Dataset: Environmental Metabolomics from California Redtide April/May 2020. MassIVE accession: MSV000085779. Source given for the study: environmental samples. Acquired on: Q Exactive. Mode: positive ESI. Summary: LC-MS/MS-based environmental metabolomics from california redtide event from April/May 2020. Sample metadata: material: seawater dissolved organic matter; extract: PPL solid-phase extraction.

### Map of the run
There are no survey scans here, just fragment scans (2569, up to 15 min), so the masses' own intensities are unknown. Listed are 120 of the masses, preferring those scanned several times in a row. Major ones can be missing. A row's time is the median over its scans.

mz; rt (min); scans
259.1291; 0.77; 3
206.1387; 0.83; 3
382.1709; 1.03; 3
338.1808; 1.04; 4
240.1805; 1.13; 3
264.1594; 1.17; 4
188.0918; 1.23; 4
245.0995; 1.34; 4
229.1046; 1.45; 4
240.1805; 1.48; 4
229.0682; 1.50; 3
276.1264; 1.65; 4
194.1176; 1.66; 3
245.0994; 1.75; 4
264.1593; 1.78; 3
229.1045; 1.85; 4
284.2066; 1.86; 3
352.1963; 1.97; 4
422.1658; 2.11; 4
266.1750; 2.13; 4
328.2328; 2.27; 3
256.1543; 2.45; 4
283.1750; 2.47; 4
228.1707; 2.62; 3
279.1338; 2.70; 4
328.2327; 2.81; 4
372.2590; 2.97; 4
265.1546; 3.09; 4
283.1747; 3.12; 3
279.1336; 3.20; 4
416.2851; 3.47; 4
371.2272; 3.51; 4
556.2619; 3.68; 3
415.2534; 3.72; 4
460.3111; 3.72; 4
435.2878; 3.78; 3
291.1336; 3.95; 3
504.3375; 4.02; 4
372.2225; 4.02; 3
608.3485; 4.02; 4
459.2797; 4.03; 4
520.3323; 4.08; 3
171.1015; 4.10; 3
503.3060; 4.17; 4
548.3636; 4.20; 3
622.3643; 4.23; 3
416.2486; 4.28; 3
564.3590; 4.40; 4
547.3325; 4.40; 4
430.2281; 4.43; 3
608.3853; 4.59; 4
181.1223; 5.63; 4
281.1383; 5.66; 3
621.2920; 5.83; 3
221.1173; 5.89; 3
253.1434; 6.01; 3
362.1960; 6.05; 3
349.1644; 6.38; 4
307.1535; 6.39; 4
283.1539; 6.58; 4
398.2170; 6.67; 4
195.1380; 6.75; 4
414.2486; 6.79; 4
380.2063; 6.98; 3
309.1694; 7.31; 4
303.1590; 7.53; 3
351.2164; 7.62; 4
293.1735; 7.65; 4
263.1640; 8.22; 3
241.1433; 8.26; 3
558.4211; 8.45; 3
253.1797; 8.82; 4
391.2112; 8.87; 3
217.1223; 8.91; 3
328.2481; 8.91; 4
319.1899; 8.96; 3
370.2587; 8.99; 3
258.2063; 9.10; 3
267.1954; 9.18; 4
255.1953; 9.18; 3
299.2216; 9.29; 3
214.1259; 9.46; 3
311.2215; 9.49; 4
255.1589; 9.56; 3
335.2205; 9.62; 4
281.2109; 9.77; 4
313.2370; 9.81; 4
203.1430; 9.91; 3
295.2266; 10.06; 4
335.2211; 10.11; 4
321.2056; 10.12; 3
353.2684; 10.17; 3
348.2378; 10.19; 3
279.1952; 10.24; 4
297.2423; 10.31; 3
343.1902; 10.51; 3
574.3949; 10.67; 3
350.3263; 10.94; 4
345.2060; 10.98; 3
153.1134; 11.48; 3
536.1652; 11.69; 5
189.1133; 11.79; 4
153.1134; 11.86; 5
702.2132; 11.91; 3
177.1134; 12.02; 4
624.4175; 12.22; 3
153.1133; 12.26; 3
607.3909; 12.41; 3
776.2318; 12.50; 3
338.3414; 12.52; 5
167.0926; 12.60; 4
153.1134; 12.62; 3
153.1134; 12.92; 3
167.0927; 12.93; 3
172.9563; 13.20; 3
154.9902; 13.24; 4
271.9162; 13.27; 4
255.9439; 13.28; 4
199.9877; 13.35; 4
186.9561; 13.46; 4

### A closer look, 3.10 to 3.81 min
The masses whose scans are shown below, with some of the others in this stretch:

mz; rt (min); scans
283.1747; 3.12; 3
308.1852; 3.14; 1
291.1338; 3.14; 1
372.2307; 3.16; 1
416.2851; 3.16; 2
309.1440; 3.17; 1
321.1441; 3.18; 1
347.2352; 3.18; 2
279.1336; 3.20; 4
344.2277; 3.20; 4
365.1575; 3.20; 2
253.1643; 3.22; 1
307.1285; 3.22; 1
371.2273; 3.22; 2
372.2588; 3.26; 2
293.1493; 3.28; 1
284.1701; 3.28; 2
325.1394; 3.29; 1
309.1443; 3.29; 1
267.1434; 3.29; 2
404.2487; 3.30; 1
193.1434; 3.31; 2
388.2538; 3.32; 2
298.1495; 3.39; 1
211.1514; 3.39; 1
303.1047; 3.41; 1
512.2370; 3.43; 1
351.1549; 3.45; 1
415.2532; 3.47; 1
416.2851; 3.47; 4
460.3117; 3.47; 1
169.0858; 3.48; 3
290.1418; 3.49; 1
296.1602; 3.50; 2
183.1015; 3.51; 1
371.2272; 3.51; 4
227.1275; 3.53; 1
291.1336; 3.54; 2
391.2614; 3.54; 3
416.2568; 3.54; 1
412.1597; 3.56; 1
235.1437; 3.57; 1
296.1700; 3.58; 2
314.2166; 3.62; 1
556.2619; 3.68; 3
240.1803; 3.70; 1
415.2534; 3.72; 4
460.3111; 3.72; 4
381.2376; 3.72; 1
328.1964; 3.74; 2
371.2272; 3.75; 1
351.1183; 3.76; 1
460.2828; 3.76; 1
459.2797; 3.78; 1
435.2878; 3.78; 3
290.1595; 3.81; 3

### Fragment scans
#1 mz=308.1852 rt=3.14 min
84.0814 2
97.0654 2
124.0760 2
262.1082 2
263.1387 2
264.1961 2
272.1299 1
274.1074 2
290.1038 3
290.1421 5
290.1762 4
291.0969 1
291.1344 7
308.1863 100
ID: Ion formula probably C17H26NO4+.
Peaks: 308.1863: C17H26NO4+ precursor | 290.1762: C17H24NO3+ | 264.1961: C16H26NO2+ | 124.0760: C7H10NO+ | 97.0654: C6H9O+ | 84.0814: C5H10N+

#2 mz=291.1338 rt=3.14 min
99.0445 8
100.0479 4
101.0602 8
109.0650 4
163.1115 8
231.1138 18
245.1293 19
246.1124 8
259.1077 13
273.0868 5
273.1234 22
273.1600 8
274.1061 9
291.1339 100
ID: Ion C15H19N2O4+, likely [M+H]+ of C15H18N2O4; structure open.
Peaks: 291.1339: C15H19N2O4+ precursor | 273.1234: C15H17N2O3+ | 259.1077: C14H15N2O3+ | 246.1124: C14H16NO3+ | 245.1293: C14H17N2O2+ | 231.1138: C13H15N2O2+ | 163.1115: C11H15O+ | 109.0650: C7H9O+ | 101.0602: C5H9O2+ | 99.0445: C5H7O2+

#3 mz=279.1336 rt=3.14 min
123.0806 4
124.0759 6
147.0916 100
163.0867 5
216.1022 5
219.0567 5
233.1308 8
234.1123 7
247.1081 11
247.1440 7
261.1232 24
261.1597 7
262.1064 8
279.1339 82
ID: Ion C14H19N2O4+, likely [M+H]+ of C14H18N2O4; structure open.
Peaks: 279.1339: C14H19N2O4+ precursor | 247.1081: C13H15N2O3+ | 234.1123: C13H16NO3+ | 216.1022: C13H14NO2+ | 163.0867: C9H11N2O+ | 147.0916: C9H11N2+ | 124.0759: C7H10NO+

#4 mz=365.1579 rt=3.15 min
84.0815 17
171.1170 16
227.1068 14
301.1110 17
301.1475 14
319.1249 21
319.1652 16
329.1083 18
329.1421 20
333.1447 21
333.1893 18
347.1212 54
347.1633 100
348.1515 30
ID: Fragments with one fitting formula: 171.1170 C13H15+, 84.0815 C5H10N+. Possible markers: 84.0815 (lysine or pipecolate immonium).

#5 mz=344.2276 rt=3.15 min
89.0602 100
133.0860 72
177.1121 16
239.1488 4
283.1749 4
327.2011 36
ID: [M+NH4]+ of C14H30O8, probably heptaethylene glycol, OCCOCCOCCOCCOCCOCCOCCO. Likely class: Organooxygen compounds.
Structure candidates for C14H30O8 [M+NH4]+, most likely first: heptaethylene glycol, OCCOCCOCCOCCOCCOCCOCCO: 0.86 | none of these: 0.14
Peaks: 177.1121: C8H17O4+ (*CCOCCOCCOCCO) | 89.0602: C4H9O2+ (*CCOCCO)

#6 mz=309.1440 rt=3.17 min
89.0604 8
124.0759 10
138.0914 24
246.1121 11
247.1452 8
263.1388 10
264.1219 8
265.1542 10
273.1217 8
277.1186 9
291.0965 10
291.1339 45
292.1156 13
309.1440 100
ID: The ion is C15H21N2O5+.

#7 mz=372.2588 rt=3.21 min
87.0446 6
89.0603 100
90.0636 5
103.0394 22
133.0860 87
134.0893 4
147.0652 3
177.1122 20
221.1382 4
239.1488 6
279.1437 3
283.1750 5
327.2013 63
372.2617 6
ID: Ion C16H38NO8+, likely [M+NH4]+ of C16H34O8; structure open. Likely class: Organooxygen compounds.
Peaks: 372.2617: C16H38NO8+ precursor | 239.1488: C10H23O6+ | 177.1122: C8H17O4+ | 103.0394: C4H7O3+ | 89.0603: C4H9O2+ | 87.0446: C4H7O2+

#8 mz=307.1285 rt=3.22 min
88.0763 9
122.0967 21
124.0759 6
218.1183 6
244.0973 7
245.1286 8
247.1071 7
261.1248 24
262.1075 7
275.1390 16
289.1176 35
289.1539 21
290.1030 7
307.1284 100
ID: The ion is C15H19N2O5+.
Peaks: 307.1284: C15H19N2O5+ precursor | 290.1030: C15H16NO5+ | 262.1075: C14H16NO4+ | 261.1248: C14H17N2O3+ | 245.1286: C14H17N2O2+ | 244.0973: C14H14NO3+ | 218.1183: C13H16NO2+ | 124.0759: C7H10NO+ | 122.0967: C8H12N+ | 88.0763: C4H10NO+

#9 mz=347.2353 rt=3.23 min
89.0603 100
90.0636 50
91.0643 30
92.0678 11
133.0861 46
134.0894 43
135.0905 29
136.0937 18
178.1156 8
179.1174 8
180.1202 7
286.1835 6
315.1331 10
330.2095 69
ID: Precursor loses NH3 to 330.2095. Fragments with one fitting formula: 89.0603 C4H9O2+. Possible markers: 89.0603 (polyethylene glycol unit).

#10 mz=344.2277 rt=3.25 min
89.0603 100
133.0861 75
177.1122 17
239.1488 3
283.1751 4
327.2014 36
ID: [M+NH4]+ of C14H30O8, probably heptaethylene glycol, OCCOCCOCCOCCOCCOCCOCCO. Likely class: Organooxygen compounds.
Structure candidates for C14H30O8 [M+NH4]+, most likely first: heptaethylene glycol, OCCOCCOCCOCCOCCOCCOCCO: 0.86 | none of these: 0.14
Peaks: 177.1122: C8H17O4+ (*CCOCCOCCOCCO) | 89.0603: C4H9O2+ (*CCOCCO)

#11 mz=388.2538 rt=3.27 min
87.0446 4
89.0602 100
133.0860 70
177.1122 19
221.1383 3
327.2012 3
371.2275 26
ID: Tentatively Octaethylene glycol, OCCOCCOCCOCCOCCOCCOCCOCCO (C16H34O9, [M+NH4]+). Likely class: Organooxygen compounds.
Structure candidates for C16H34O9 [M+NH4]+, most likely first: Octaethylene glycol, OCCOCCOCCOCCOCCOCCOCCOCCO: 0.56 | none of these: 0.44
Peaks: 177.1122: C8H17O4+ | 89.0602: C4H9O2+ | 87.0446: C4H7O2+

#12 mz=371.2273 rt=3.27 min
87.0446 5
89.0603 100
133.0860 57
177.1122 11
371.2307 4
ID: C16H34O9, seen as [M+H]+; assigned to Octaethylene glycol, OCCOCCOCCOCCOCCOCCOCCOCCO. Likely class: Organooxygen compounds.
Structure candidates for C16H34O9 [M+H]+, most likely first: Octaethylene glycol, OCCOCCOCCOCCOCCOCCOCCOCCO: 0.92 | none of these: 0.08
Peaks: 371.2307: C16H35O9+ precursor | 177.1122: C8H17O4+ (*CCOCCOCCOCCO) | 89.0603: C4H9O2+ (*CCOCCO) | 87.0446: C4H7O2+

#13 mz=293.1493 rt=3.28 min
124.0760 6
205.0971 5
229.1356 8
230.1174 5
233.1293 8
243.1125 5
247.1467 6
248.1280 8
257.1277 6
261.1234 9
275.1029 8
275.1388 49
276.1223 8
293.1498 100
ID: The ion is C15H21N2O4+.

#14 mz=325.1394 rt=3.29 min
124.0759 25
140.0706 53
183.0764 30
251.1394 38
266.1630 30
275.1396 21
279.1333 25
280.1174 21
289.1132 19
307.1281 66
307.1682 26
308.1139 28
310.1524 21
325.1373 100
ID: The ion is C15H21N2O6+.
Peaks: 325.1373: C15H21N2O6+ precursor | 308.1139: C15H18NO6+ | 251.1394: C13H19N2O3+ | 183.0764: C8H11N2O3+ | 140.0706: C7H10NO2+ | 124.0759: C7H10NO+

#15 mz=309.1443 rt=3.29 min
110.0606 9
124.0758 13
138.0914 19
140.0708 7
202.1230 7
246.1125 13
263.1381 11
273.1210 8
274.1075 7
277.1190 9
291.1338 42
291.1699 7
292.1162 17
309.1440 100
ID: The ion is C15H21N2O5+.
Peaks: 309.1440: C15H21N2O5+ precursor | 277.1190: C14H17N2O4+ | 274.1075: C15H16NO4+ | 246.1125: C14H16NO3+ | 202.1230: C13H16NO+ | 140.0708: C7H10NO2+ | 138.0914: C8H12NO+ | 124.0758: C7H10NO+ | 110.0606: C6H8NO+

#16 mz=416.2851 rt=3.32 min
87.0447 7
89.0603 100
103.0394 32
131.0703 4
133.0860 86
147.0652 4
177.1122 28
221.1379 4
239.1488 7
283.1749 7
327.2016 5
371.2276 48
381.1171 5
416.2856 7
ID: Ion C18H42NO9+, likely [M+NH4]+ of C18H38O9; structure open. Likely class: Organooxygen compounds.
Structure candidates for C18H38O9 [M+NH4]+, most likely first: 3,6,9,12,15,18,21,24-octaoxahexacosan-1-ol, CCOCCOCCOCCOCCOCCOCCOCCOCCO: 0.41 | none of these: 0.59
Peaks: 416.2856: C18H42NO9+ precursor | 327.2016: C14H31O8+ | 239.1488: C10H23O6+ | 177.1122: C8H17O4+ | 147.0652: C6H11O4+ | 103.0394: C4H7O3+ | 89.0603: C4H9O2+ | 87.0447: C4H7O2+

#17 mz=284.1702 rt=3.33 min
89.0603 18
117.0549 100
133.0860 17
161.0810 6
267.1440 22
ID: Tentatively COC(=O)COCCOCCOCCOCCO (C11H22O7, [M+NH4]+). Likely class: Carboxylic acids and derivatives.
Structure candidates for C11H22O7 [M+NH4]+, most likely first: COC(=O)COCCOCCOCCOCCO: 0.69 | none of these: 0.31
Peaks: 267.1440: C11H23O7+ | 117.0549: C5H9O3+ | 89.0603: C4H9O2+

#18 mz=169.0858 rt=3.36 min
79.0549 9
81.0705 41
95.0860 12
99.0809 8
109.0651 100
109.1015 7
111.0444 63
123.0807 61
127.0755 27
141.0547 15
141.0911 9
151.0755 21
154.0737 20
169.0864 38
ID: The ion is C9H13O3+.
Peaks: 169.0864: C9H13O3+ precursor | 151.0755: C9H11O2+ | 141.0911: C8H13O2+ | 141.0547: C7H9O3+ | 127.0755: C7H11O2+ | 111.0444: C6H7O2+ | 109.0651: C7H9O+ | 99.0809: C6H11O+ | 95.0860: C7H11+ | 81.0705: C6H9+ | 79.0549: C6H7+

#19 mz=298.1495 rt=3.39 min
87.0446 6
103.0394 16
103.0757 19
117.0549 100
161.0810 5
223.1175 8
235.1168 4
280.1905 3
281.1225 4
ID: Tentatively COC(=O)COCCOCCOCCOCC(=O)O (C11H20O8, [M+NH4]+). Likely class: Carboxylic acids and derivatives.
Structure candidates for C11H20O8 [M+NH4]+, most likely first: COC(=O)COCCOCCOCCOCC(=O)O: 0.57 | none of these: 0.43
Peaks: 223.1175: C9H19O6+ | 161.0810: C7H13O4+ | 117.0549: C5H9O3+ | 103.0757: C5H11O2+ | 103.0394: C4H7O3+ | 87.0446: C4H7O2+

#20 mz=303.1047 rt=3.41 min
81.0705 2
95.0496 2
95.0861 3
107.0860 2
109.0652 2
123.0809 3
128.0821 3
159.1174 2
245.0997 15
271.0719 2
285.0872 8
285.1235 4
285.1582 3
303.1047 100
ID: Appears at about the same time as scan 19, and the two masses fit one molecule, C11H20O8, as [M+NH4]+ there and [M+Na]+ here. Tentatively COC(=O)COCCOCCOCCOCC(=O)O (C11H20O8, [M+Na]+). Likely class: Carboxylic acids and derivatives. Another ion of the same compound would help confirm this.
Peaks: 303.1047: C11H20NaO8+ precursor | 245.0997: C9H18NaO6+ | 109.0652: C7H9O+ | 107.0860: C8H11+ | 95.0861: C7H11+ | 95.0496: C6H7O+ | 81.0705: C6H9+

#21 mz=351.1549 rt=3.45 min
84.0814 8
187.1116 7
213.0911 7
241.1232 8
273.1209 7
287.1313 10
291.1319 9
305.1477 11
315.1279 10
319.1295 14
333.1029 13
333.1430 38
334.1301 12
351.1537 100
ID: Precursor loses NH3 to 334.1301, CH4O to 319.1295. Fragments with one fitting formula: 84.0814 C5H10N+. Possible markers: 84.0814 (lysine or pipecolate immonium).

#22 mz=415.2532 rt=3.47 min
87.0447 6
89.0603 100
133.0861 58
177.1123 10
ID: C18H38O10, [M+H]+: Nonaethylene glycol or an isomer (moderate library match). OCCOCCOCCOCCOCCOCCOCCOCCOCCO. Belongs to Organooxygen compounds.
Peaks: 177.1123: C8H17O4+ | 89.0603: C4H9O2+ | 87.0447: C4H7O2+

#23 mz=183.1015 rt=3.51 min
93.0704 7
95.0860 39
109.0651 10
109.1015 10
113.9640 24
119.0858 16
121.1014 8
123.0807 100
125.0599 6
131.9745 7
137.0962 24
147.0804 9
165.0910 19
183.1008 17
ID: The ion is C10H15O3+.
Peaks: 183.1008: C10H15O3+ precursor | 165.0910: C10H13O2+ | 147.0804: C10H11O+ | 137.0962: C9H13O+ | 125.0599: C7H9O2+ | 119.0858: C9H11+ | 109.1015: C8H13+ | 109.0651: C7H9O+ | 95.0860: C7H11+ | 93.0704: C7H9+

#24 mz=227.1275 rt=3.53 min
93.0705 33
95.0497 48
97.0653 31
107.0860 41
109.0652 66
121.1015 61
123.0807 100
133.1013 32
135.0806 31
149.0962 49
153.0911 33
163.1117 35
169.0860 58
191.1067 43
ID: Level 4: C12H18O4 | [M+H]+.
Peaks: 191.1067: C12H15O2+ | 169.0860: C9H13O3+ | 163.1117: C11H15O+ | 153.0911: C9H13O2+ | 149.0962: C10H13O+ | 109.0652: C7H9O+ | 107.0860: C8H11+ | 97.0653: C6H9O+ | 95.0497: C6H7O+ | 93.0705: C7H9+

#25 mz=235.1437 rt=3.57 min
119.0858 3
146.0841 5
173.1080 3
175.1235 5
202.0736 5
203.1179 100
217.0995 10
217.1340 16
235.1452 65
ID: Ion C13H19N2O2+, likely [M+H]+ of C13H18N2O2; structure open.
Peaks: 235.1452: C13H19N2O2+ precursor | 217.1340: C13H17N2O+ | 203.1179: C12H15N2O+ | 175.1235: C11H15N2+

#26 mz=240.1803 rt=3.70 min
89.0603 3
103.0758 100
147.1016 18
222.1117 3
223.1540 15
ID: C10H22O5, seen as [M+NH4]+; assigned to Tetraglyme, COCCOCCOCCOCCOC. Likely class: Organooxygen compounds.
Structure candidates for C10H22O5 [M+NH4]+, most likely first: Tetraglyme, COCCOCCOCCOCCOC: 0.97 | none of these: 0.03
Peaks: 223.1540: C10H23O5+ | 147.1016: C7H15O3+ (*CCOCCOCCOC) | 103.0758: C5H11O2+ (*CCOCCOC)

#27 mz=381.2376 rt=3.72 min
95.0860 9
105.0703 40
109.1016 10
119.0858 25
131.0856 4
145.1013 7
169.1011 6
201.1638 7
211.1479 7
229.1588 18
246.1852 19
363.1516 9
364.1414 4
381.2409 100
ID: Fragments with one fitting formula: 131.0856 C10H11+, 119.0858 C9H11+, 109.1016 C8H13+, 105.0703 C8H9+, 95.0860 C7H11+.

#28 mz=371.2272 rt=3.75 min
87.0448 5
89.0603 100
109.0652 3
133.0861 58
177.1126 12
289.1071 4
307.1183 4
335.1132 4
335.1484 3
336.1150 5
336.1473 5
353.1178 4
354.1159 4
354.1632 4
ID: The ion is C16H35O9+. Possibly formed in the source.
Peaks: 177.1126: C8H17O4+ | 89.0603: C4H9O2+ | 87.0448: C4H7O2+

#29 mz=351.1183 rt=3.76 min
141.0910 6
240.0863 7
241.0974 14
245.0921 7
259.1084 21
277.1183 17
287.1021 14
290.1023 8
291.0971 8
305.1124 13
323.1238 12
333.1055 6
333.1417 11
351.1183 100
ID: Tentatively O=C(O)CCC(NC(Cc1c[nH]c2ccc(O)cc12)C(=O)O)C(=O)O (C16H18N2O7, [M+H]+).
Structure candidates for C16H18N2O7 [M+H]+, most likely first: O=C(O)CCC(NC(Cc1c[nH]c2ccc(O)cc12)C(=O)O)C(=O)O: 0.56 | none of these: 0.44
Peaks: 351.1183: C16H19N2O7+ precursor | 323.1238: C15H19N2O6+ | 290.1023: C15H16NO5+ | 277.1183: C14H17N2O4+ | 259.1084: C14H15N2O3+ | 245.0921: C13H13N2O3+ | 241.0974: C14H13N2O2+ | 141.0910: C8H13O2+

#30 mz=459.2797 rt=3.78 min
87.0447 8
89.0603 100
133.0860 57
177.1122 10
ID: The ion is C20H43O11+. Likely class: Organooxygen compounds.
Peaks: 177.1122: C8H17O4+ | 89.0603: C4H9O2+ | 87.0447: C4H7O2+

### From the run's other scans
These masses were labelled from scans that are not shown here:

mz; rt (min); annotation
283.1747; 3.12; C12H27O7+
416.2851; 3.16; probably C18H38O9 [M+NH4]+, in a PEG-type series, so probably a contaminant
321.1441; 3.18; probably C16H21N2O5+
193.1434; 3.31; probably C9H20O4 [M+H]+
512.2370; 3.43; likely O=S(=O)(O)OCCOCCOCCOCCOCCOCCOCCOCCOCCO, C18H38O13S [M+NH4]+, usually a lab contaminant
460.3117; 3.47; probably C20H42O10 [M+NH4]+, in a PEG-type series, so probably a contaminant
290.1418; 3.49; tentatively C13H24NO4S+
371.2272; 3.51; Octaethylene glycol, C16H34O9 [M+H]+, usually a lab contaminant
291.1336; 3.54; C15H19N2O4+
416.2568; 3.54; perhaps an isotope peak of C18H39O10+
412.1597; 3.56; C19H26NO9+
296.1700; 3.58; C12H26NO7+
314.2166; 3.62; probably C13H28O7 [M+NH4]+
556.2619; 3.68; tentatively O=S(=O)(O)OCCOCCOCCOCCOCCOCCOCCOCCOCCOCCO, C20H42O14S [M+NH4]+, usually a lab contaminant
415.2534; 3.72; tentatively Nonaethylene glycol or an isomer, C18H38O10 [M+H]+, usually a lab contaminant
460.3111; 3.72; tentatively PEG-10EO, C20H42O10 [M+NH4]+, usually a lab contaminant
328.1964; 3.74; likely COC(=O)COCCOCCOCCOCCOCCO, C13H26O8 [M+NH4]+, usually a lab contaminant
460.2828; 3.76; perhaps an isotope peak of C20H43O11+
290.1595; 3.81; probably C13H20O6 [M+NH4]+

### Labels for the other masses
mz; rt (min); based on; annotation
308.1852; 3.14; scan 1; tentatively C17H26NO4+
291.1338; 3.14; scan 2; probably C15H18N2O4 [M+H]+
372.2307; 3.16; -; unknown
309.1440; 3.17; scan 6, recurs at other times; probably C15H21N2O5+ (perhaps background, or a peak's tail)
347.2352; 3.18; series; probably a PEG-type polymer or detergent, in a series 44.026 Da apart in neutral mass
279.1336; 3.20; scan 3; probably C14H18N2O4 [M+H]+
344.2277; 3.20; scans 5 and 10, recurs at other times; likely heptaethylene glycol, C14H30O8 [M+NH4]+, usually a lab contaminant (perhaps background, or a peak's tail)
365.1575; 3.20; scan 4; unknown
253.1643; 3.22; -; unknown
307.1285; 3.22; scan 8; C15H19N2O5+
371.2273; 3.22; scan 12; Octaethylene glycol, C16H34O9 [M+H]+, usually a lab contaminant
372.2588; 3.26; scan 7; probably C16H34O8 [M+NH4]+, in a PEG-type series, so probably a contaminant
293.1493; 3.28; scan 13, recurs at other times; probably C15H21N2O4+ (perhaps background, or a peak's tail)
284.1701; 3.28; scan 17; tentatively COC(=O)COCCOCCOCCOCCO, C11H22O7 [M+NH4]+, usually a lab contaminant
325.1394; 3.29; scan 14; C15H21N2O6+
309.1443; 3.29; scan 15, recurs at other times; C15H21N2O5+ (perhaps background, or a peak's tail)
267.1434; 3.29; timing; probably [M+H]+ of the molecule that gives 284.1701 (tentatively COC(=O)COCCOCCOCCOCCO), usually a lab contaminant
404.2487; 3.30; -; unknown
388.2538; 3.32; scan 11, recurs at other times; tentatively Octaethylene glycol, C16H34O9 [M+NH4]+, usually a lab contaminant (perhaps background, or a peak's tail)
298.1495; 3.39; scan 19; tentatively COC(=O)COCCOCCOCCOCC(=O)O, C11H20O8 [M+NH4]+, usually a lab contaminant
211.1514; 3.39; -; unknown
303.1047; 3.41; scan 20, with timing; probably [M+Na]+ of the molecule that gives 298.1495 (tentatively COC(=O)COCCOCCOCCOCC(=O)O), usually a lab contaminant
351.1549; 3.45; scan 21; unknown
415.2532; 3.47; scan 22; tentatively Nonaethylene glycol or an isomer, C18H38O10 [M+H]+, usually a lab contaminant
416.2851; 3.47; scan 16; probably C18H38O9 [M+NH4]+, in a PEG-type series, so probably a contaminant
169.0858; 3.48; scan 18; C9H13O3+
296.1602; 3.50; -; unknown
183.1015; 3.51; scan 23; C10H15O3+
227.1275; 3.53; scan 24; probably C12H18O4 [M+H]+
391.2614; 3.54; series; probably a PEG-type polymer or detergent, in a series 44.026 Da apart in neutral mass
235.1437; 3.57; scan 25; probably C13H18N2O2 [M+H]+
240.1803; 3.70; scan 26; Tetraglyme, C10H22O5 [M+NH4]+, usually a lab contaminant
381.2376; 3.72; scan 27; unknown
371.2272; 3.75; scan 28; C16H35O9+, in a PEG-type series, so probably a contaminant
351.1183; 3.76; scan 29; tentatively O=C(O)CCC(NC(Cc1c[nH]c2ccc(O)cc12)C(=O)O)C(=O)O, C16H18N2O7 [M+H]+
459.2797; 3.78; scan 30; C20H43O11+, in a PEG-type series, so probably a contaminant
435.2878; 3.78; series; probably a PEG-type polymer or detergent, in a series 44.026 Da apart in neutral mass

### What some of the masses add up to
- At 3.28 min, 2 masses probably come from one molecule, tentatively COC(=O)COCCOCCOCCOCCO (C11H22O7), usually a lab contaminant: 284.1701 [M+NH4]+ and 267.1434 [M+H]+.
- At 3.39 min, 2 masses probably come from one molecule, tentatively COC(=O)COCCOCCOCCOCC(=O)O (C11H20O8), usually a lab contaminant: 298.1495 [M+NH4]+ and 303.1047 [M+Na]+.